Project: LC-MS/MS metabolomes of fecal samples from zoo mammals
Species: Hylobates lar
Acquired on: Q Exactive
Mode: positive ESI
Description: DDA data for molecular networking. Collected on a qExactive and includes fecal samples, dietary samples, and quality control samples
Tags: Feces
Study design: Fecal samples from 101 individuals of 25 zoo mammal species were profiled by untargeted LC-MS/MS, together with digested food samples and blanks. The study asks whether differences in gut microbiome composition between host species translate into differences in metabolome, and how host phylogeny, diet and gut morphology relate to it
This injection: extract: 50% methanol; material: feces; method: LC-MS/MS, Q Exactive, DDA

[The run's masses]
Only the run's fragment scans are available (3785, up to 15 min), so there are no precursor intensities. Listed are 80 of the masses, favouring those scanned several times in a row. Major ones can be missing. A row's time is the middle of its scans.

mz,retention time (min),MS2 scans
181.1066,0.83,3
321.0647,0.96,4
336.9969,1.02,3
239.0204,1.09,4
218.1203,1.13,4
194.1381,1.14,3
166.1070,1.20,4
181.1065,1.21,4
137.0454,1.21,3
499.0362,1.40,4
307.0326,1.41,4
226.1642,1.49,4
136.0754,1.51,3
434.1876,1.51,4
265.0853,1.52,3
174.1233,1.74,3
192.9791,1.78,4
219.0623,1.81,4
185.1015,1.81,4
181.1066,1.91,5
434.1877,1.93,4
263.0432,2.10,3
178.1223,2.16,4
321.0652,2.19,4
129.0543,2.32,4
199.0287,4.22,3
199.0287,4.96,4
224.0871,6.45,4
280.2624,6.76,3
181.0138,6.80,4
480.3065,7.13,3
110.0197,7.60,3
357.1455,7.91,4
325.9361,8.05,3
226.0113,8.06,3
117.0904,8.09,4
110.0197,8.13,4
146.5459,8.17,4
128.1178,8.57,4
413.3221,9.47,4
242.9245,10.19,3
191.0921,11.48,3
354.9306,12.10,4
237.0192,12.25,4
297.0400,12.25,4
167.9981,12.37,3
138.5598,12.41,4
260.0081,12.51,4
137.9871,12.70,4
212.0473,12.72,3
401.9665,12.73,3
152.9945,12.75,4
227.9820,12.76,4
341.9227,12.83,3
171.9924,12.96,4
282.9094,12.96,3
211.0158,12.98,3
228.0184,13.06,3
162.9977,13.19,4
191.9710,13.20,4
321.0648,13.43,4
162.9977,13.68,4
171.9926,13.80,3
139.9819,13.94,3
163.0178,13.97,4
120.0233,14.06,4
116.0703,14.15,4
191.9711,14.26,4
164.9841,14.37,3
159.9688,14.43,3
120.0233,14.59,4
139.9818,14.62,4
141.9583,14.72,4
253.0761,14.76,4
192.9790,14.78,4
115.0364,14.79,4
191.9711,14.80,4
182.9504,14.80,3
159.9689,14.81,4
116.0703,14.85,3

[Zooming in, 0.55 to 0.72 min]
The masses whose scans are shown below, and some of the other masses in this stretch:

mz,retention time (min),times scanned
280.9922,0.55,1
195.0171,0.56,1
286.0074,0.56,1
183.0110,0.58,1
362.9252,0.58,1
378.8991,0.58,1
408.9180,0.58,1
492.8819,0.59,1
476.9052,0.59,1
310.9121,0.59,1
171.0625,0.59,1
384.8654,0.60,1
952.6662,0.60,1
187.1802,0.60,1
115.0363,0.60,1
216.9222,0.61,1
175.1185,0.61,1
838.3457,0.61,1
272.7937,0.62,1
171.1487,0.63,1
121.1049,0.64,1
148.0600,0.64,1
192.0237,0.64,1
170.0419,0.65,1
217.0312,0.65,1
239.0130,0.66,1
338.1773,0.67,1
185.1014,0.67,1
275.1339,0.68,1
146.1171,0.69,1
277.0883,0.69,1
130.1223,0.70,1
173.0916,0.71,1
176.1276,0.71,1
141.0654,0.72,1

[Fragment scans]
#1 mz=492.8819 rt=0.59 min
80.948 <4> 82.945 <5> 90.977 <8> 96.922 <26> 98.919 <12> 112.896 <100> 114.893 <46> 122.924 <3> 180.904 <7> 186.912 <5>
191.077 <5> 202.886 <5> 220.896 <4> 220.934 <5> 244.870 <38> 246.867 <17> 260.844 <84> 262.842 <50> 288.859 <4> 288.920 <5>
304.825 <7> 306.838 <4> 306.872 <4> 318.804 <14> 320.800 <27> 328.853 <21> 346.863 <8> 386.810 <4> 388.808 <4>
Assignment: Reads as inorganic or metal-containing ion.

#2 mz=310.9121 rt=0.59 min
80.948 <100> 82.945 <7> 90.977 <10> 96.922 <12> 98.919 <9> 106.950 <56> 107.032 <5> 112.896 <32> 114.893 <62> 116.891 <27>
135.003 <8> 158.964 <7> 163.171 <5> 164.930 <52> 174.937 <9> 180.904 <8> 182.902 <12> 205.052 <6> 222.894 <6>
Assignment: Reads as inorganic or metal-containing ion.

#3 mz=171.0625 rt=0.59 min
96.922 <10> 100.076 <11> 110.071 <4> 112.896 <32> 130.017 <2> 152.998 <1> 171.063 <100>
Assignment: Best ion formula, uncertain: C6H12NaO4+. A better scan would help confirm this.

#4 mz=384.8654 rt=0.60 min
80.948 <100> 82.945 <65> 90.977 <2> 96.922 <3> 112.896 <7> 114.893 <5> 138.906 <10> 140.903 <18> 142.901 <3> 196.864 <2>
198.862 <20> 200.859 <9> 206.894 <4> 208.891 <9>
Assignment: Reads as inorganic or metal-containing ion.

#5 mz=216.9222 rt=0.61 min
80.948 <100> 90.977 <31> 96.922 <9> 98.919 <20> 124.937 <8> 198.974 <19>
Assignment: Reads as inorganic or metal-containing ion.

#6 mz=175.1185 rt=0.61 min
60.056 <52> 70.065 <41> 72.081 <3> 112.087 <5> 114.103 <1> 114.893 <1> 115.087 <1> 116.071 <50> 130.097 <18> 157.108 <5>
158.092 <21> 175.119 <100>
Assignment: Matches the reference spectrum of Arginine. Formula C6H14N4O2, ion [M+H]+, structure N=C(N)NCCCC(N)C(=O)O. (Carboxylic acids and derivatives).
Peak formulas, by exact mass: 70.065 C4H8N+; 72.081 C4H10N+; 112.087 C5H10N3+ (loss of CH5NO2); 114.103 C5H12N3+ (loss of CH3NO2); 115.087 C5H11N2O+ (loss of CH4N2O); 116.071 C5H10NO2+ from *CCCC(N)C(=O)O; 130.097 C5H12N3O+ (loss of CH3NO); 157.108 C6H13N4O+ (loss of H2O); 158.092 C6H12N3O2+ (loss of NH3); 175.119 C6H15N4O2+ (precursor)

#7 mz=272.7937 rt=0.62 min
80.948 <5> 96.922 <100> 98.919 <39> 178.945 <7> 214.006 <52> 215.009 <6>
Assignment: Reads as inorganic or metal-containing ion.

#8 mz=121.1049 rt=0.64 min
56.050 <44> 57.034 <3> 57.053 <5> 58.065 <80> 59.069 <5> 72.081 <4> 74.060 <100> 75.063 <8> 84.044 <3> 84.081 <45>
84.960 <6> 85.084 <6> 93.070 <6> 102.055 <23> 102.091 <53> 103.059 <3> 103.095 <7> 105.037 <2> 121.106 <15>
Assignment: C5H14NO2+; most likely C5H13NO2 as [M+H]+. No structure assigned. The selected precursor is its M+1 isotope peak.

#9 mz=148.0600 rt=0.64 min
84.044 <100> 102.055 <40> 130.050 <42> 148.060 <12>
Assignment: Neutral formula C5H9NO4 ([M+H]+); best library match glutamic acid, SMILES NC(CCC(=O)O)C(=O)O. Compound class: Organic acids and derivatives > Carboxylic acids and derivatives.
Peak formulas, by exact mass: 84.044 C4H6NO+ (loss of CH2O2 + H2O); 102.055 C4H8NO2+ (loss of CH2O2); 130.050 C5H8NO3+ (loss of H2O); 148.060 C5H10NO4+ (precursor)

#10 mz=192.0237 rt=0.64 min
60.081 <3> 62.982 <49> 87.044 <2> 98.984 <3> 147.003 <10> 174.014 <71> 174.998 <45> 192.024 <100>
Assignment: Appears at about the same time as scan 9, and together they fit one molecule, C5H9NO4, as [M+H]+ there and [M+2Na-H]+ here. Going by this scan only: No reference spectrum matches. No formula scored well. Losses from the precursor: NH3 to 174.998, H2O to 174.014, CH3NO to 147.003, C5H7NO3 to 62.982.

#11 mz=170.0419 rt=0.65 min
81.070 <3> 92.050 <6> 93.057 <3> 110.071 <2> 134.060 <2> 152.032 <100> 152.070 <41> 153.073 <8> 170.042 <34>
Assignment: Appears at about the same time as scan 9, and the two masses fit one molecule, C5H9NO4, as [M+H]+ there and [M+Na]+ here. Best structure, with high confidence: glutamic acid, NC(CCC(=O)O)C(=O)O (C5H9NO4, [M+Na]+). Likely class: Carboxylic acids and derivatives.
Peak formulas, by exact mass: 152.032 C5H7NNaO3+ (loss of H2O); 170.042 C5H9NNaO4+ (precursor)
Ranked candidates for C5H9NO4 [M+Na]+: glutamic acid, NC(CCC(=O)O)C(=O)O, p=93%; other, p=7%

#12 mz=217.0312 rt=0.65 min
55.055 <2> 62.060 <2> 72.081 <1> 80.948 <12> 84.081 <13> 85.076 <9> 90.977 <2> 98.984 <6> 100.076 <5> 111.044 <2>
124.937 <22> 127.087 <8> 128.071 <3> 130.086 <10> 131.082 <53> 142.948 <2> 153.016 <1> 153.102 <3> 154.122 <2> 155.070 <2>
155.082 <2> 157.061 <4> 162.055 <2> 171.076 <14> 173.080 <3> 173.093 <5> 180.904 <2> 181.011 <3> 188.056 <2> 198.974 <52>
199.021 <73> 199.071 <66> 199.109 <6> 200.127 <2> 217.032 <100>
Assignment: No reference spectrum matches. No formula scored well. Losses from the precursor: H2O to 199.021.

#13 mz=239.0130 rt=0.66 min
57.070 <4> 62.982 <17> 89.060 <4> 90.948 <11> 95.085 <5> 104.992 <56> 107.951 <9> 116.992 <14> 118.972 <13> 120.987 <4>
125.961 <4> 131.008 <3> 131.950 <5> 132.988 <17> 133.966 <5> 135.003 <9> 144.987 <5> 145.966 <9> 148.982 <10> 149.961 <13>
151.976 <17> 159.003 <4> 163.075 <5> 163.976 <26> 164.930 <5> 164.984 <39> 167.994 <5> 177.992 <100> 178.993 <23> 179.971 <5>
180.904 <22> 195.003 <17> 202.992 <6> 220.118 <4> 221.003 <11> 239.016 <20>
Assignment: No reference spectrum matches. No formula scored well. Losses from the precursor: H2O to 221.003, C6H8O6 to 62.982.

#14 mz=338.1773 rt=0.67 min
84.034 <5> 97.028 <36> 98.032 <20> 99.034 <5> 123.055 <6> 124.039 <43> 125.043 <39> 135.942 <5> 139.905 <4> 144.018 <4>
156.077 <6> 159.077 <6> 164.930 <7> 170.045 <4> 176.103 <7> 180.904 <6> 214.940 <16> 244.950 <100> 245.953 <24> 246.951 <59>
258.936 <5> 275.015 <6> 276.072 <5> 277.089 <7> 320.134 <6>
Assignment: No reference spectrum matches. No formula scored well. Fragments with one fitting formula: 124.039 C6H6NO2+, 123.055 C6H7N2O+, 97.028 C5H5O2+.

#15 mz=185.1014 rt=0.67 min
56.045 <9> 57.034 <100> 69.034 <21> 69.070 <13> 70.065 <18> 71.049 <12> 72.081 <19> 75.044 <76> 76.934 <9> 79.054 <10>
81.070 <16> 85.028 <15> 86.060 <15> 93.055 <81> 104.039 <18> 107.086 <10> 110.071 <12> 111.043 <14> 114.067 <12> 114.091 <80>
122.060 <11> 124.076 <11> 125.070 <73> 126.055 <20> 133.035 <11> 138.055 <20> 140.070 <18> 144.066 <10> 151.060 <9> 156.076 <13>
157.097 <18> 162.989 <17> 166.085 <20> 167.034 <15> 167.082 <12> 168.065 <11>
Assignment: The ion at 93.055 would be the monomer if this is a proton-bound dimer. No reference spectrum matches. No formula scored well. Fragments with one fitting formula: 157.097 C7H13N2O2+, 156.076 C6H10N3O2+, 140.070 C7H10NO2+, 126.055 C6H8NO2+, 114.091 C6H12NO+, 107.086 C8H11+, 93.055 C3H9O3+, 86.060 C4H8NO+, 81.070 C6H9+, 71.049 C4H7O+, 69.070 C5H9+, 69.034 C4H5O+, 57.034 C3H5O+.

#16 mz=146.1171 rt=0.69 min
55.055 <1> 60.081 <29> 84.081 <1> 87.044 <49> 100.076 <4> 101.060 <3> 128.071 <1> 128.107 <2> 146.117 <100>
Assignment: Ion formula C7H16NO2+; adduct and structure open.
Peak formulas, by exact mass: 60.081 C3H10N+ (loss of C4H6O2); 87.044 C4H7O2+ (loss of C3H9N); 100.076 C5H10NO+ (loss of C2H6O); 101.060 C5H9O2+ (loss of C2H7N); 146.117 C7H16NO2+ (precursor)

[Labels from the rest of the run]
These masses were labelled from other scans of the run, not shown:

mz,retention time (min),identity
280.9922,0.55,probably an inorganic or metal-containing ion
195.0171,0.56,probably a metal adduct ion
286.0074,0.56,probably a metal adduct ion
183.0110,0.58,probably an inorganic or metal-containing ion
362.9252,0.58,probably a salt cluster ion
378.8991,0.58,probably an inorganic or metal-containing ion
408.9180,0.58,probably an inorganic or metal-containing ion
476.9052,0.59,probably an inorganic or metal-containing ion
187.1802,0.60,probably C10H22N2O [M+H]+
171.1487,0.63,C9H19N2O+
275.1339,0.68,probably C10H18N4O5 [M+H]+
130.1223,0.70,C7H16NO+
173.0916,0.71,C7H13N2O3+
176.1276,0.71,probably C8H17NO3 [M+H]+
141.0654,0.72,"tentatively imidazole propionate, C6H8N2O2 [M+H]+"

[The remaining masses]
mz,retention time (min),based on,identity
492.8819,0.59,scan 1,probably an inorganic or metal-containing ion
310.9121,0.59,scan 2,probably an inorganic or metal-containing ion
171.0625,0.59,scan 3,tentatively C6H12NaO4+
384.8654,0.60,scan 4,probably an inorganic or metal-containing ion
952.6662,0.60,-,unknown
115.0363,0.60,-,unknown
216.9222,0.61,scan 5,probably an inorganic or metal-containing ion
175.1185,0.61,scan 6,"putatively Arginine, C6H14N4O2 [M+H]+"
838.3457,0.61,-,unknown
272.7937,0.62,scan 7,probably an inorganic or metal-containing ion
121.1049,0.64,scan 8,perhaps an isotope peak of C5H14NO2+
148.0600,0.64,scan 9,"putatively glutamic acid, C5H9NO4 [M+H]+"
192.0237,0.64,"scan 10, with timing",probably [M+2Na-H]+ of the molecule that gives 148.0600 (putatively glutamic acid)
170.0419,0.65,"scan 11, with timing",probably [M+Na]+ of the molecule that gives 148.0600 (putatively glutamic acid)
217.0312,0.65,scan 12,unknown
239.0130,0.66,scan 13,unknown
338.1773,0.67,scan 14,unknown
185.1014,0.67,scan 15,unknown
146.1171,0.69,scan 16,C7H16NO2+
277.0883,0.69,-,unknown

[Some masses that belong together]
- At 0.64 min, 3 masses probably come from one molecule, putatively glutamic acid (C5H9NO4): 148.0600 [M+H]+, 170.0419 [M+Na]+ and 192.0237 [M+2Na-H]+.